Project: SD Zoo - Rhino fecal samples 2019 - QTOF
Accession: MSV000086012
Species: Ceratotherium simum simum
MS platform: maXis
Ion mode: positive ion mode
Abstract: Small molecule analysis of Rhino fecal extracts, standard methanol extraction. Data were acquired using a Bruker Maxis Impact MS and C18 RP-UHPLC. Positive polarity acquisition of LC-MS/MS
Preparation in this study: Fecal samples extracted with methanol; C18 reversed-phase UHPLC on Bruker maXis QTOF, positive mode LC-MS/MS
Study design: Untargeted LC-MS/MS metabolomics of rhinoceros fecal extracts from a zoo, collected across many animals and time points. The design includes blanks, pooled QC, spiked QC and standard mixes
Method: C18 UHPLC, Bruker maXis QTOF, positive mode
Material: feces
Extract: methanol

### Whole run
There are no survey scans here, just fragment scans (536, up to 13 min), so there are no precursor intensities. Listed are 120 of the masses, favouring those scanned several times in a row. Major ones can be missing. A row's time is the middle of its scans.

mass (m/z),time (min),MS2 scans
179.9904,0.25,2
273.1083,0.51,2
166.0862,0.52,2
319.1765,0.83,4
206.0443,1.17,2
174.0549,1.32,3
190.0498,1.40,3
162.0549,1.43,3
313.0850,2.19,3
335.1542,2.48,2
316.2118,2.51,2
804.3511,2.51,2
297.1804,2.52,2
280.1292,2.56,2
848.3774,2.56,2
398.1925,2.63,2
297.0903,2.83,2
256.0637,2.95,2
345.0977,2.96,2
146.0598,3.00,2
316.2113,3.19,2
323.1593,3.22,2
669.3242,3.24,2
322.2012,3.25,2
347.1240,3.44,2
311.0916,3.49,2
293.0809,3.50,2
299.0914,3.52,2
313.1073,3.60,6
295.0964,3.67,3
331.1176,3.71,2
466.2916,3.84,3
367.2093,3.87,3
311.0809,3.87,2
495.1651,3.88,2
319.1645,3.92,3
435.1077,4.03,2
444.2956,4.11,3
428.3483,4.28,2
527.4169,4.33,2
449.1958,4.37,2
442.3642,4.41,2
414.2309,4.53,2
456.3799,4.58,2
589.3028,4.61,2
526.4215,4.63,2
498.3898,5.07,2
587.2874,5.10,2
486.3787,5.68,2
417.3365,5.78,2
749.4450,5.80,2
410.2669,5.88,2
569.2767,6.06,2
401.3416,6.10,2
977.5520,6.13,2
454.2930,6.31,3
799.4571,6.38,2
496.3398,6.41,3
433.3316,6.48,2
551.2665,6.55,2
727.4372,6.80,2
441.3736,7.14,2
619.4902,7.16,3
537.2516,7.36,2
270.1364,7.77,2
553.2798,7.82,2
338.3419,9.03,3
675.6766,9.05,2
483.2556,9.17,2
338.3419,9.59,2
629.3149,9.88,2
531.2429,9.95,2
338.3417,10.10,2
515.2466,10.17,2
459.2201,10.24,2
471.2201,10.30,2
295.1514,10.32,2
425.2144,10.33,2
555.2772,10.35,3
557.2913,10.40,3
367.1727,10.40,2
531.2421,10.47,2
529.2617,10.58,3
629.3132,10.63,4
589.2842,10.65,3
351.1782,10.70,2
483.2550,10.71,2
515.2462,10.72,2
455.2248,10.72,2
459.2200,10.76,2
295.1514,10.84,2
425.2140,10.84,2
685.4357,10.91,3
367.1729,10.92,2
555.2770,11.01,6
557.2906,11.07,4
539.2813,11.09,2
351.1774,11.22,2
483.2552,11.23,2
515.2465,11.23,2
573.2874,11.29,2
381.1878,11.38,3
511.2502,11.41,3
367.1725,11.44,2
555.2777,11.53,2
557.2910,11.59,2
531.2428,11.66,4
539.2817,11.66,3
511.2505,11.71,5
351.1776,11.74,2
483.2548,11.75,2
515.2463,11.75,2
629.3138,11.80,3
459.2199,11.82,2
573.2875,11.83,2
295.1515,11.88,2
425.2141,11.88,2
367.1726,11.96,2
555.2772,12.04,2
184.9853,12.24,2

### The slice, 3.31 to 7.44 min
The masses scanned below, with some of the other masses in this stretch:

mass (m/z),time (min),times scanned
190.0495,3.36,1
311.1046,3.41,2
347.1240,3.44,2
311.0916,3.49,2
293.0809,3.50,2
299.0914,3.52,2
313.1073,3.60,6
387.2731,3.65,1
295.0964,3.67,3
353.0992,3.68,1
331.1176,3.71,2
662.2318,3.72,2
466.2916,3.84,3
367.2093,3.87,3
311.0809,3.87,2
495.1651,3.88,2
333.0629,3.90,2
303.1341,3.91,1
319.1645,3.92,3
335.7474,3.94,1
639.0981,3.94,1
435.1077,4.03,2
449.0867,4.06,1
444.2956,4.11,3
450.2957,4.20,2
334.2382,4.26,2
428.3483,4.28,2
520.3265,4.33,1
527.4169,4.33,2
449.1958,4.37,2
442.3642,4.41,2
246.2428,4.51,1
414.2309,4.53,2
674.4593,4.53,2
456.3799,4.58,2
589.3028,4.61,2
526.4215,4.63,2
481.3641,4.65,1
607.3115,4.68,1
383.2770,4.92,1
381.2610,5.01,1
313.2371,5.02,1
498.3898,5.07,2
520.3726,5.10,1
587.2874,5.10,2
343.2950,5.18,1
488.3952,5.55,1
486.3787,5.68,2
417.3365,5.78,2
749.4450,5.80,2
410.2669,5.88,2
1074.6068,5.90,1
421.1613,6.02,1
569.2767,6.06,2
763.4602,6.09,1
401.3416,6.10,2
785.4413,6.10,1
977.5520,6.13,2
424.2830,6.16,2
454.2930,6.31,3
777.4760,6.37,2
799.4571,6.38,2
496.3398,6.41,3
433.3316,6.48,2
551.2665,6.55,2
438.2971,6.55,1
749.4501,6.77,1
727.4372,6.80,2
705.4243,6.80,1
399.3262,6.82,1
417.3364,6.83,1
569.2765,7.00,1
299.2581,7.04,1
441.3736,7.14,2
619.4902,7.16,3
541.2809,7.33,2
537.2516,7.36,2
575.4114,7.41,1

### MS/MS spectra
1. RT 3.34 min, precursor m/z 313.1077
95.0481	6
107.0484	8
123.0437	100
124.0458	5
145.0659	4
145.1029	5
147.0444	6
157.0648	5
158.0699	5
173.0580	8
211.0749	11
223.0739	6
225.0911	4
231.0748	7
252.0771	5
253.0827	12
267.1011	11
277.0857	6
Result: Likely formula C18H16O5 ([M+H]+, ion C18H17O5+).
Peaks:
95.0481 C6H7O+
107.0484 C7H7O+
147.0444 C9H7O2+
157.0648 C11H9O+
211.0749 C14H11O2+
225.0911 C15H13O2+ (loss of C3H4O3)
267.1011 C17H15O3+ (loss of CH2O2)
277.0857 C18H13O3+ (loss of 2 H2O)

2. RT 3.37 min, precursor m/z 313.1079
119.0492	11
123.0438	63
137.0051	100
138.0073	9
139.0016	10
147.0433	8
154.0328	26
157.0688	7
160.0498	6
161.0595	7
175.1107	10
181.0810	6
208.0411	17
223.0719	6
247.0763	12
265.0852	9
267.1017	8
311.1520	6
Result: Composition C18H17O5+; not identified further. A better scan would help confirm this. Some main peaks are unassigned, so the spectrum may be mixed.

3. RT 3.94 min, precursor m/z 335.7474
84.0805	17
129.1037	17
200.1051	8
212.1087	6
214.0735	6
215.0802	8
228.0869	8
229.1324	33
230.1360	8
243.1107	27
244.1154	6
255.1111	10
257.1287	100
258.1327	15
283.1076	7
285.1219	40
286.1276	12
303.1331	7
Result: Fragments with one fitting formula: 84.0805 C5H10N+. Often a marker: 84.0805 (lysine or pipecolate immonium); isomers are possible.

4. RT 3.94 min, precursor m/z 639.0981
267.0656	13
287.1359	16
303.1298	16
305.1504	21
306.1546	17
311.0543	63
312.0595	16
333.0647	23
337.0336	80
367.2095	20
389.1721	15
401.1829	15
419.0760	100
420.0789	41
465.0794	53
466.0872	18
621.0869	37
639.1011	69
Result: Likely formula C30H22O16 ([M+H]+, ion C30H23O16+).
Peaks:
267.0656 C16H11O4+
311.0543 C17H11O6+
419.0760 C23H15O8+
465.0794 C24H17O10+
466.0872 C24H18O10+•
621.0869 C30H21O15+ (loss of H2O)
639.1011 C30H23O16+ precursor

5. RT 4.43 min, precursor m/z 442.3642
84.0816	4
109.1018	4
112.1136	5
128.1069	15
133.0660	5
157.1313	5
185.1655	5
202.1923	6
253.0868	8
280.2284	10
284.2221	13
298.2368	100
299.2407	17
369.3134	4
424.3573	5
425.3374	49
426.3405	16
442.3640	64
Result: Likely formula C24H47N3O4 ([M+H]+, ion C24H48N3O4+).
Peaks:
109.1018 C8H13+
128.1069 C7H14NO+
185.1655 C10H21N2O+
284.2221 C16H30NO3+
298.2368 C17H32NO3+
425.3374 C24H45N2O4+ (loss of NH3)
442.3640 C24H48N3O4+ precursor

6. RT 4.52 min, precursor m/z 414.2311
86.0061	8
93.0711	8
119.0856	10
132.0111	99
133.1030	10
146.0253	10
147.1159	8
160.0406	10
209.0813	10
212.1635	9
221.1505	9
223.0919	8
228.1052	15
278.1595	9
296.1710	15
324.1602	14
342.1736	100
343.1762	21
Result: Likely formula C21H35NO5S ([M+H]+, ion C21H36NO5S+).
Peaks:
86.0061 C3H4NS+
119.0856 C9H11+
132.0111 C4H6NO2S+
147.1159 C11H15+
212.1635 C12H22NO2+
228.1052 C11H18NO2S+
342.1736 C17H28NO4S+ (loss of C4H8O)

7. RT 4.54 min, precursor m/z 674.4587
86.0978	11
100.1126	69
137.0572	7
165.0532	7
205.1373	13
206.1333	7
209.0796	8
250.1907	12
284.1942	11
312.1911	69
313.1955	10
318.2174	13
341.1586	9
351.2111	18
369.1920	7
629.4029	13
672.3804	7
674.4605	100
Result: Losses from the precursor: C2H7N to 629.4029. Fragments with one fitting formula: 100.1126 C6H14N+.

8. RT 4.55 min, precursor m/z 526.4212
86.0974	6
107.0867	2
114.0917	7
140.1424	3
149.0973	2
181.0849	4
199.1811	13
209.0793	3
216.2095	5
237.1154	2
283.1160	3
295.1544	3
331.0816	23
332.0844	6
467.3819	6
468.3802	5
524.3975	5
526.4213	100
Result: Fragments with one fitting formula: 114.0917 C6H12NO+.

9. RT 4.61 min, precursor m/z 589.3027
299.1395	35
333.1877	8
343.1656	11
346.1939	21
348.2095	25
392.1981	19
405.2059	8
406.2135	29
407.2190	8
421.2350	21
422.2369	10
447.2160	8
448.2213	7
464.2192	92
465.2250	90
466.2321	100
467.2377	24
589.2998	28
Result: Likely formula C33H40N4O6 ([M+H]+, ion C33H41N4O6+).
Possible structures for C33H40N4O6 [M+H]+ (probability):
CC=C1C(=CC2=NC(=Cc3[nH]c(CC4NC(=O)C(CC)=C4C)c(C)c3CCC(=O)O)C(CCC(=O)O)=C2C)NC(=O)C1C (in silico) (0.13)
other (0.87)
Peaks:
299.1395 C17H19N2O3+
343.1656 C19H23N2O4+
346.1939 C24H26O2+•
348.2095 C24H28O2+•
405.2059 C26H29O4+
447.2160 C28H31O5+
448.2213 C26H30N3O4+
466.2321 C26H32N3O5+
589.2998 C33H41N4O6+ precursor

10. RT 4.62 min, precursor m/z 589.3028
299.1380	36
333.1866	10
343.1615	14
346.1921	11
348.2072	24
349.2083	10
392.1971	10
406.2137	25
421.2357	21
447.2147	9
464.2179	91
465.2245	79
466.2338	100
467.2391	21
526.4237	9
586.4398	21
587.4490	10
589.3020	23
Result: Likely formula C33H40N4O6 ([M+H]+, ion C33H41N4O6+). Likely class: Tetrapyrroles and derivatives.
Possible structures for C33H40N4O6 [M+H]+ (probability):
CC=C1C(=CC2=NC(=Cc3[nH]c(CC4NC(=O)C(CC)=C4C)c(C)c3CCC(=O)O)C(CCC(=O)O)=C2C)NC(=O)C1C (in silico) (0.13)
other (0.87)
Peaks:
299.1380 C17H19N2O3+
343.1615 C14H23N4O6+
346.1921 C22H24N3O+
348.2072 C22H26N3O+
392.1971 C23H26N3O3+
464.2179 C26H30N3O5+
465.2245 C26H31N3O5+•
466.2338 C26H32N3O5+
589.3020 C33H41N4O6+ precursor

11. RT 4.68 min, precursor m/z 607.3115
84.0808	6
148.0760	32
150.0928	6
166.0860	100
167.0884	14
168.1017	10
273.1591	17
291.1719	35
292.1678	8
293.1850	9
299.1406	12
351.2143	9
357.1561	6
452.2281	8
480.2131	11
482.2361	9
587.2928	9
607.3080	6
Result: Likely formula C33H42N4O7 ([M+H]+, ion C33H43N4O7+).
Peaks:
84.0808 C5H10N+
148.0760 C9H10NO+
166.0860 C9H12NO2+
168.1017 C9H14NO2+
273.1591 C16H21N2O2+
291.1719 C19H21N3+•
293.1850 C16H25N2O3+
299.1406 C20H17N3+•
357.1561 C18H21N4O4+
480.2131 C26H30N3O6+
607.3080 C33H43N4O7+ precursor

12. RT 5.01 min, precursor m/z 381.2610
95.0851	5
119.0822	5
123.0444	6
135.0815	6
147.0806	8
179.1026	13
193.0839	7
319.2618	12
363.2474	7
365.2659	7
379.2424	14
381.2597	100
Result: Best ion formula, uncertain: C23H35F2O2+. A better scan would help confirm this.

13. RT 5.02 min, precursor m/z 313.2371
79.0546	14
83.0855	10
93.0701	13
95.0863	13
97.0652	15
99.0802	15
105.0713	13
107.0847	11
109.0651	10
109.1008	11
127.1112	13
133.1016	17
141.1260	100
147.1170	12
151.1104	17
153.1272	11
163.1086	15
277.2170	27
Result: Composition C18H33O4+; not identified further.
Peaks:
79.0546 C6H7+
83.0855 C6H11+
93.0701 C7H9+
95.0863 C7H11+
97.0652 C6H9O+
99.0802 C6H11O+
107.0847 C8H11+
109.0651 C7H9O+
109.1008 C8H13+
127.1112 C8H15O+
133.1016 C10H13+
147.1170 C11H15+
153.1272 C10H17O+
277.2170 C18H29O2+ (loss of 2 H2O)

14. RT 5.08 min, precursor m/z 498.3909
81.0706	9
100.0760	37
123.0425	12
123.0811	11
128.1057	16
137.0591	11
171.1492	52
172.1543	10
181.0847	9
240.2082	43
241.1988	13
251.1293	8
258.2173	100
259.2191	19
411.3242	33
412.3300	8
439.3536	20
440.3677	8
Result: Best ion formula, uncertain: C27H52N3O5+.
Peaks:
81.0706 C6H9+
100.0760 C5H10NO+
123.0811 C8H11O+
171.1492 C9H19N2O+
258.2173 C13H28N3O2+
411.3242 C26H41N3O+•
439.3536 C25H47N2O4+ (loss of C2H5NO)

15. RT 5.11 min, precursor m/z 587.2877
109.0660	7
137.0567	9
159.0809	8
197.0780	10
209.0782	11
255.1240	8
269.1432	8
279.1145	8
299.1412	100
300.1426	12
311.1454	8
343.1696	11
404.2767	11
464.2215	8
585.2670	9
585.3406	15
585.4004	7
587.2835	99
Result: Best ion formula, uncertain: C33H39N4O6+. A better scan would help confirm this.
Possible structures for C33H38N4O6 [M+H]+ (probability):
CC=C1C(=Cc2[nH]c(C=c3[nH]c(=CC4=NC(=O)C(CC)=C4C)c(C)c3CCC(=O)O)c(CCC(=O)O)c2C)N=C(O)C1C (0.07)
C=Cc1c(CC2=NC(=O)C(CCC(=O)O)=C2C)[nH]c(Cc2[nH]c(CC3=NC(=O)C(CCC(=O)O)=C3C)c(C)c2CC)c1C (0.05)
C=CC1=C(C)C(=Cc2[nH]c(Cc3[nH]c(C=C4NC(=O)C(C=C)=C4C)c(C)c3CCC(O)O)c(CCC(=O)O)c2C)NC1=O (0.03)
other (0.85)
Peaks:
159.0809 C11H11O+
255.1240 C14H15N4O+
299.1412 C20H17N3+•
343.1696 C24H23O2+
464.2215 C31H30NO3+
587.2835 C33H39N4O6+ precursor

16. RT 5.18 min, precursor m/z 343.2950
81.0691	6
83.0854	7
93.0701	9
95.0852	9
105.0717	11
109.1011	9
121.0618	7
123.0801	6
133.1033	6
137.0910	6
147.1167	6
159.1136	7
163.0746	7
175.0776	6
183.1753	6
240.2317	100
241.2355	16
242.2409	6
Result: Composition C19H39N2O3+; not identified further. Likely class: Carboxylic acids and derivatives.
Peaks:
81.0691 C6H9+
83.0854 C6H11+
93.0701 C7H9+
95.0852 C7H11+
109.1011 C8H13+
123.0801 C8H11O+
137.0910 C4H13N2O3+
147.1167 C11H15+
159.1136 C7H15N2O2+
163.0746 C10H11O2+
240.2317 C15H30NO+

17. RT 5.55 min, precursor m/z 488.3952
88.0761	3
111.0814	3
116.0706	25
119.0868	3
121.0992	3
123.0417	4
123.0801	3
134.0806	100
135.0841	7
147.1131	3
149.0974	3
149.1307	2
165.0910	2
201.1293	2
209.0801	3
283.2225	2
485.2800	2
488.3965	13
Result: Best ion formula, uncertain: C27H54NO6+.
Peaks:
116.0706 C5H10NO2+
134.0806 C5H12NO3+
488.3965 C27H54NO6+ precursor

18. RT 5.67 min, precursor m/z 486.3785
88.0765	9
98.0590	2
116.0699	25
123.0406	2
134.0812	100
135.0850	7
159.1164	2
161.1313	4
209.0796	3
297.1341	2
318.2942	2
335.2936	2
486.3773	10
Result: Ranked ion formulas (unconfirmed): C27H52NO6+ 0.70. Under C27H52NO6+: fragments: 134.0812 C5H12NO3+, 116.0699 C5H10NO2+, 88.0765 C4H10NO+.

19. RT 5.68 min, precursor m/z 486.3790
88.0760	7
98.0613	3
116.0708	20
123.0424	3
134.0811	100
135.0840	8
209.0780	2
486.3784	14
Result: Ranked ion formulas (unconfirmed): C27H52NO6+ 0.92. The first would be C27H51NO6 as [M+H]+. Under C27H52NO6+: assigned product ions: 134.0811 C5H12NO3+, 116.0708 C5H10NO2+, 88.0760 C4H10NO+.

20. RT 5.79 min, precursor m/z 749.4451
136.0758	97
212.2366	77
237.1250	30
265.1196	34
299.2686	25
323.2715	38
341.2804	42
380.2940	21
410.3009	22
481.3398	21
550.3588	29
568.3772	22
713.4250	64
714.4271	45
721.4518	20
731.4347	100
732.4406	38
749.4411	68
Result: Losses from the precursor: H2O to 731.4347, CO to 721.4518, 2 H2O to 713.4250. Fragments with one fitting formula: 136.0758 C8H10NO+. Often a marker: 136.0758 (tyrosine immonium); isomers are possible.

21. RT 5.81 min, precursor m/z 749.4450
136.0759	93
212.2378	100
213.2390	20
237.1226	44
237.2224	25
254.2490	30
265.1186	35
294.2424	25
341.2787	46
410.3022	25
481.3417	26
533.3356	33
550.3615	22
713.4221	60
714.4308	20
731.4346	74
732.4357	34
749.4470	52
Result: Losses from the precursor: H2O to 731.4346, 2 H2O to 713.4221. Fragments with one fitting formula: 136.0759 C8H10NO+. Often a marker: 136.0759 (tyrosine immonium); isomers are possible.

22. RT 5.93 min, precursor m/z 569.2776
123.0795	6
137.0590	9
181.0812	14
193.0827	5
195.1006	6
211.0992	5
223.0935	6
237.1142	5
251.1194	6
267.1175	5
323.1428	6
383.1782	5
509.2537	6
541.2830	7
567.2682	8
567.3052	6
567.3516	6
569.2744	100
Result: Losses from the precursor: CO to 541.2830.

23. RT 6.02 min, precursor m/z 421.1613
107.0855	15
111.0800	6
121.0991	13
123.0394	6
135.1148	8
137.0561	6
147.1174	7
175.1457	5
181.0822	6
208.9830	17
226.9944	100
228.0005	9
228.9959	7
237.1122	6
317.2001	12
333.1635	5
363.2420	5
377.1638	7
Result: Fragments with one fitting formula: 147.1174 C11H15+, 107.0855 C8H11+.

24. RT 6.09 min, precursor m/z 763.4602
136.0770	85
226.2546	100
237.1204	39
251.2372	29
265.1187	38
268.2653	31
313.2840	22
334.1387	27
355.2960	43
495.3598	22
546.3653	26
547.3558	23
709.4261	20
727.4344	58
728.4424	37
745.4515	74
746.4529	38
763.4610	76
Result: Losses from the precursor: H2O to 745.4515, 3 H2O to 709.4261.

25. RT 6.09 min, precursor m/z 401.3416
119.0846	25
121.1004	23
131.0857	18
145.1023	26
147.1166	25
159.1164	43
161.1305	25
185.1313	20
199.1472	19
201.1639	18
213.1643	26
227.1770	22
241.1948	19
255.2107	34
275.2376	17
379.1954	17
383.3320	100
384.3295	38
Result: Likely formula C27H44O2 ([M+H]+, ion C27H45O2+).
Peaks:
119.0846 C9H11+
121.1004 C9H13+
131.0857 C10H11+
147.1166 C11H15+
159.1164 C12H15+
199.1472 C15H19+
201.1639 C15H21+
213.1643 C16H21+
241.1948 C18H25+
255.2107 C19H27+
275.2376 C19H31O+
383.3320 C27H43O+ (loss of H2O)

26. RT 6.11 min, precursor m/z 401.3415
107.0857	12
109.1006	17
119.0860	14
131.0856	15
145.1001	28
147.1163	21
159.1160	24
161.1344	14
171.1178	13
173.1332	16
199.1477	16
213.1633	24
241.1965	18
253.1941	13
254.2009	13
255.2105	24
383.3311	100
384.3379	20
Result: Likely formula C27H44O2 ([M+H]+, ion C27H45O2+).
Possible structures (probability):
5beta-cholestane-3alpha,7alpha,12alpha,26-tetrol, CC(CO)CCCC(C)C1CCC2C3C(O)CC4CC(O)CCC4(C)C3CC(O)C12C as [M+H-2H2O]+ (0.09)
Colestolone, CC(C)CCCC(C)C1CC(=O)C2=C3CCC4CC(O)CCC4(C)C3CCC21C as [M+H]+ (0.05)
Cholesta-5,7-diene-1,3-diol, CC(C)CCCC(C)C1CCC2C3=CC=C4CC(O)CC(O)C4(C)C3CCC21C as [M+H]+ (0.03)
other (0.83)
Peaks:
107.0857 C8H11+
109.1006 C8H13+
119.0860 C9H11+
131.0856 C10H11+
147.1163 C11H15+
159.1160 C12H15+
173.1332 C13H17+
199.1477 C15H19+
213.1633 C16H21+
255.2105 C19H27+
383.3311 C27H43O+ (loss of H2O)
384.3379 C27H44O+•

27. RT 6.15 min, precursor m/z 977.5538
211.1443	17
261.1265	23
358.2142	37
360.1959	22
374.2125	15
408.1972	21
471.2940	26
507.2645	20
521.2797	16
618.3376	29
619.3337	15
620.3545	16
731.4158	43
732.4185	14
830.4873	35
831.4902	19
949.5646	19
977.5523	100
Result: [M+H]+ of C51H76N8O9S; a weak lead is Cyclolinopeptide E, CCC(C)C1NC(=O)C(Cc2ccccc2)NC(=O)C(C(C)CC)NC(=O)C2CCCN2C(=O)C(Cc2ccccc2)NC(=O)C(C(C)C)NC(=O)C(C(C)CC)NC(=O)C(CC[S+](C)[O-])NC1=O or something close to it.

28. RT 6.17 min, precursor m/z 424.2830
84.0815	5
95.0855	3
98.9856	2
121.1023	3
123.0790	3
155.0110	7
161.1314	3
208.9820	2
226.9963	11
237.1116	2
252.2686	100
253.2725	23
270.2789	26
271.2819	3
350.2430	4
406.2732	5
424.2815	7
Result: Likely formula C20H42NO6P ([M+H]+, ion C20H43NO6P+).
Peaks:
84.0815 C5H10N+
155.0110 C3H8O5P+
252.2686 C17H34N+
270.2789 C17H36NO+
406.2732 C20H41NO5P+ (loss of H2O)
424.2815 C20H43NO6P+ precursor

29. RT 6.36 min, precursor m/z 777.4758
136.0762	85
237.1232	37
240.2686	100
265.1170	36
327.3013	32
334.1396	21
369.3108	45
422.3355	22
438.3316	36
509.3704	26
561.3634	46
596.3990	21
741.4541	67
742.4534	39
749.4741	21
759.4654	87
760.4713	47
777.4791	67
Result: Likely formula C39H64N6O10 ([M+H]+, ion C39H65N6O10+).
Peaks:
136.0762 C8H10NO+
240.2686 C16H34N+
327.3013 C19H39N2O2+
334.1396 C16H20N3O5+
369.3108 C21H41N2O3+
438.3316 C24H44N3O4+
741.4541 C39H61N6O8+ (loss of 2 H2O)
759.4654 C39H63N6O9+ (loss of H2O)
760.4713 C39H64N6O9+•
777.4791 C39H65N6O10+ precursor

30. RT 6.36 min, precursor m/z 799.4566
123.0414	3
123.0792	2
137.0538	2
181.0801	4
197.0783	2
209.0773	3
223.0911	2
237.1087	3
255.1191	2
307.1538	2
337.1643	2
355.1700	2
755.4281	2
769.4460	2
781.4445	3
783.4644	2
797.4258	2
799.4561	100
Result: Comes out with scan 29, and the two masses fit one molecule, C39H64N6O10, as [M+H]+ there and [M+Na]+ here. That would make the ion C39H64N6NaO10+.
Peaks:
123.0792 C6H9N3+•
223.0911 C6H12N6NaO2+
755.4281 C37H60N6NaO9+ (loss of C2H4O)
769.4460 C38H62N6NaO9+ (loss of CH2O)
781.4445 C39H62N6NaO9+ (loss of H2O)
799.4561 C39H64N6NaO10+ precursor

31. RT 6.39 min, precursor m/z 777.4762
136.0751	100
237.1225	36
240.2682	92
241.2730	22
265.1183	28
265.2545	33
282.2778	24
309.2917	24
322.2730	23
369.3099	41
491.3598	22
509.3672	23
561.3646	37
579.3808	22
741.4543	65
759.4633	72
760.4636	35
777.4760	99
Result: Likely formula C39H64N6O10 ([M+H]+, ion C39H65N6O10+).
Peaks:
136.0751 C8H10NO+
240.2682 C16H34N+
322.2730 C20H36NO2+
369.3099 C21H41N2O3+
579.3808 C35H51N2O5+
741.4543 C39H61N6O8+ (loss of 2 H2O)
759.4633 C39H63N6O9+ (loss of H2O)
777.4760 C39H65N6O10+ precursor

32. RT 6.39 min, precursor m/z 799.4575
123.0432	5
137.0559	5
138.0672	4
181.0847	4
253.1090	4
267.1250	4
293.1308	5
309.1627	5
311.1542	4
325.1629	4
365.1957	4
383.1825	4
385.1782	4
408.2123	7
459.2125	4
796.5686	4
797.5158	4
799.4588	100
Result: Elutes with scan 29, and together they fit one molecule, C39H64N6O10, as [M+H]+ there and [M+Na]+ here. The ion is then C39H64N6NaO10+.
Peaks:
138.0672 C8H10O2+•
253.1090 C14H13N4O+
309.1627 C24H21+
311.1542 C22H19N2+
408.2123 C20H30N3O6+
799.4588 C39H64N6NaO10+ precursor

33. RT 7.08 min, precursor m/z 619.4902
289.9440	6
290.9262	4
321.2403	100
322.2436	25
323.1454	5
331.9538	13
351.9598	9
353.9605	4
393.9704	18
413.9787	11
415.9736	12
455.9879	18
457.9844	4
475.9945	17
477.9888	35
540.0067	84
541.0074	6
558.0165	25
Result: Composition C36H68NaO6+; not identified further. Some main peaks are unassigned, so the spectrum may be mixed.

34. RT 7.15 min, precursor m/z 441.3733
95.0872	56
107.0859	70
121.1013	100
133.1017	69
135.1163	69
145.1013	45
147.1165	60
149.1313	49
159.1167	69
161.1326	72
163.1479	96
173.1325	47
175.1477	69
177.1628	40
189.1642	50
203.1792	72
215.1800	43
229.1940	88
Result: [M+H]+, C30H48O2, CC1(C)C=CC2(C)CCC3(C)C(=CCC4C5(C)CCC(O)C(C)(CO)C5CCC43C)C2C1, Soyaspongenol C [level 2].
Peaks:
107.0859 C8H11+
121.1013 C9H13+
133.1017 C10H13+
135.1163 C10H15+
145.1013 C11H13+
147.1165 C11H15+
159.1167 C12H15+
161.1326 C12H17+
163.1479 C12H19+
173.1325 C13H17+
175.1477 C13H19+
177.1628 C13H21+
189.1642 C14H21+
203.1792 C15H23+
215.1800 C16H23+
229.1940 C17H25+

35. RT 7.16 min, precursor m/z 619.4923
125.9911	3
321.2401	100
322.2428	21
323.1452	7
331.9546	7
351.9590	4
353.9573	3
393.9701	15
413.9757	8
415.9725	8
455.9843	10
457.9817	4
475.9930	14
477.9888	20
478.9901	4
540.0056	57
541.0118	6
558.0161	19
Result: Composition C36H68NaO6+; not identified further. Some main peaks are unassigned, so the spectrum may be mixed.

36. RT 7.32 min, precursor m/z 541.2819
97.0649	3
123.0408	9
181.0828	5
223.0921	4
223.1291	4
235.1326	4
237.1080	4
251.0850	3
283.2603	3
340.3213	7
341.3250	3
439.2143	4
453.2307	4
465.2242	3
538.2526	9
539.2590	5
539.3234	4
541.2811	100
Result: Fragments with one fitting formula: 97.0649 C6H9O+.

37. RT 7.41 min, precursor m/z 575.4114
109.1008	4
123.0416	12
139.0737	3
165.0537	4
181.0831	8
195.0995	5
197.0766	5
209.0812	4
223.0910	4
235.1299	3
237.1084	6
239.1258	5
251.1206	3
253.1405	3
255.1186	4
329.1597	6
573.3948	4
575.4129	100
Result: Fragments with one fitting formula: 109.1008 C8H13+.

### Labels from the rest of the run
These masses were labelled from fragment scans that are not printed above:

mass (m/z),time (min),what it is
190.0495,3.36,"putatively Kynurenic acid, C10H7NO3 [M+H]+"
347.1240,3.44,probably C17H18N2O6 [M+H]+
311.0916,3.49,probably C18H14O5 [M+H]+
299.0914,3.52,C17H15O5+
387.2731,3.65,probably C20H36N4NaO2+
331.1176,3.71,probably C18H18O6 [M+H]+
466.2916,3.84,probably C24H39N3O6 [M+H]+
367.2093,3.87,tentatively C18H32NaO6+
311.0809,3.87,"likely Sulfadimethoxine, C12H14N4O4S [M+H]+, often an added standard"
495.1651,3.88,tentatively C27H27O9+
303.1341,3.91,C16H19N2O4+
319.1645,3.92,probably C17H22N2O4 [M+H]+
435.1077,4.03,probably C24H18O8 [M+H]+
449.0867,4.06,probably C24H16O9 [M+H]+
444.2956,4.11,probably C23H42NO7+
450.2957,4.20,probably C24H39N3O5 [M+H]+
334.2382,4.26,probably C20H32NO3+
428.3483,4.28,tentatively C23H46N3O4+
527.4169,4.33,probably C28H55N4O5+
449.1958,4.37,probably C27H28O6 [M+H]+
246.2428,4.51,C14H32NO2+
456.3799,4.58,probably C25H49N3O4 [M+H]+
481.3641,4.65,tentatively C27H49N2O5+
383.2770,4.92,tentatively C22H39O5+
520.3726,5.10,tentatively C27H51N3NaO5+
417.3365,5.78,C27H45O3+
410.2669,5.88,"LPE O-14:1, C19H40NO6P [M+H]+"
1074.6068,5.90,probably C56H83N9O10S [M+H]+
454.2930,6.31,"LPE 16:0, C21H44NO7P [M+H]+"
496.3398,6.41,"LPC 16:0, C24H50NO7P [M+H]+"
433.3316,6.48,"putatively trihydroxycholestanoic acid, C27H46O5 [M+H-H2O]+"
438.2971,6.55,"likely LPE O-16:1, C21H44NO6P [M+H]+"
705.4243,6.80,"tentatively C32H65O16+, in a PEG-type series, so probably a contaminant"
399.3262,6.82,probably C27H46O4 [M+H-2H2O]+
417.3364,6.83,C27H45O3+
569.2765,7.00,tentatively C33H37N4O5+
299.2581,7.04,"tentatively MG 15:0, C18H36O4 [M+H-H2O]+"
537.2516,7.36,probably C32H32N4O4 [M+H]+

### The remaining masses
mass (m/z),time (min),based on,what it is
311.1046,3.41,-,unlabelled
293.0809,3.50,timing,probably [M+H-H2O]+ of the molecule that gives 311.0916 (C18H14O5)
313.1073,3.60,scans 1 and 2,probably C18H16O5 [M+H]+
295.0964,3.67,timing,probably [M+H-2H2O]+ of the molecule that gives 331.1176 (C18H18O6)
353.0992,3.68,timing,probably [M+Na]+ of the molecule that gives 331.1176 (C18H18O6)
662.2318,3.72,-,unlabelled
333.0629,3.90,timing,"probably [M+Na]+ of the molecule that gives 311.0809 (likely Sulfadimethoxine), often an added standard"
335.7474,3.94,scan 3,unlabelled
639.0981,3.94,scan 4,probably C30H22O16 [M+H]+
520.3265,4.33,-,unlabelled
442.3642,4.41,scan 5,probably C24H47N3O4 [M+H]+
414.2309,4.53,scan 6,probably C21H35NO5S [M+H]+
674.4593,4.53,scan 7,unlabelled
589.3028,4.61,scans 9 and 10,probably C33H40N4O6 [M+H]+
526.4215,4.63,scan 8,unlabelled
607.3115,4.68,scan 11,probably C33H42N4O7 [M+H]+
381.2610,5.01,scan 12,tentatively C23H35F2O2+
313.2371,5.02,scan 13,C18H33O4+
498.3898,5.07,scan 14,tentatively C27H52N3O5+
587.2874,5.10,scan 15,tentatively C33H39N4O6+
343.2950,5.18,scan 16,C19H39N2O3+
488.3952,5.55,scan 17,tentatively C27H54NO6+
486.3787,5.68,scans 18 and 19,unlabelled
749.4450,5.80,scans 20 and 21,unlabelled
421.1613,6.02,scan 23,unlabelled
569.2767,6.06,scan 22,unlabelled
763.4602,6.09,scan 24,unlabelled
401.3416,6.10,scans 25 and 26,probably C27H44O2 [M+H]+
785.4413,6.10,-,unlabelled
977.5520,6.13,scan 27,"tentatively Cyclolinopeptide E or an isomer, C51H76N8O9S [M+H]+"
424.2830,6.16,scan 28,probably C20H42NO6P [M+H]+
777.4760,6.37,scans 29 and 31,probably C39H64N6O10 [M+H]+
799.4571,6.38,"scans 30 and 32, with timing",probably [M+Na]+ of the molecule that gives 777.4760 (C39H64N6O10)
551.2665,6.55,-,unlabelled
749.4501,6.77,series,"likely an ethoxylated polymer, one of a series with steps of C2H4O"
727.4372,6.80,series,"likely an ethoxylated polymer, one of a series with steps of C2H4O"
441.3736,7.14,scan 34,"putatively Soyaspongenol C, C30H48O2 [M+H]+"
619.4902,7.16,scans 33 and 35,probably C36H68NaO6+ (the spectrum may be mixed)
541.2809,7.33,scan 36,unlabelled
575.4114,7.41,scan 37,unlabelled

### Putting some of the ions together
- At 3.49 min, 2 masses probably come from one molecule, C18H14O5: 311.0916 [M+H]+ and 293.0809 [M+H-H2O]+.
- At 3.71 min, 3 masses probably come from one molecule, C18H18O6: 331.1176 [M+H]+, 353.0992 [M+Na]+ and 295.0964 [M+H-2H2O]+.
- At 3.87 min, 2 masses probably come from one molecule, likely Sulfadimethoxine (C12H14N4O4S), often an added standard: 311.0809 [M+H]+ and 333.0629 [M+Na]+.
- At 6.37 min, 2 masses probably come from one molecule, C39H64N6O10: 777.4760 [M+H]+ and 799.4571 [M+Na]+.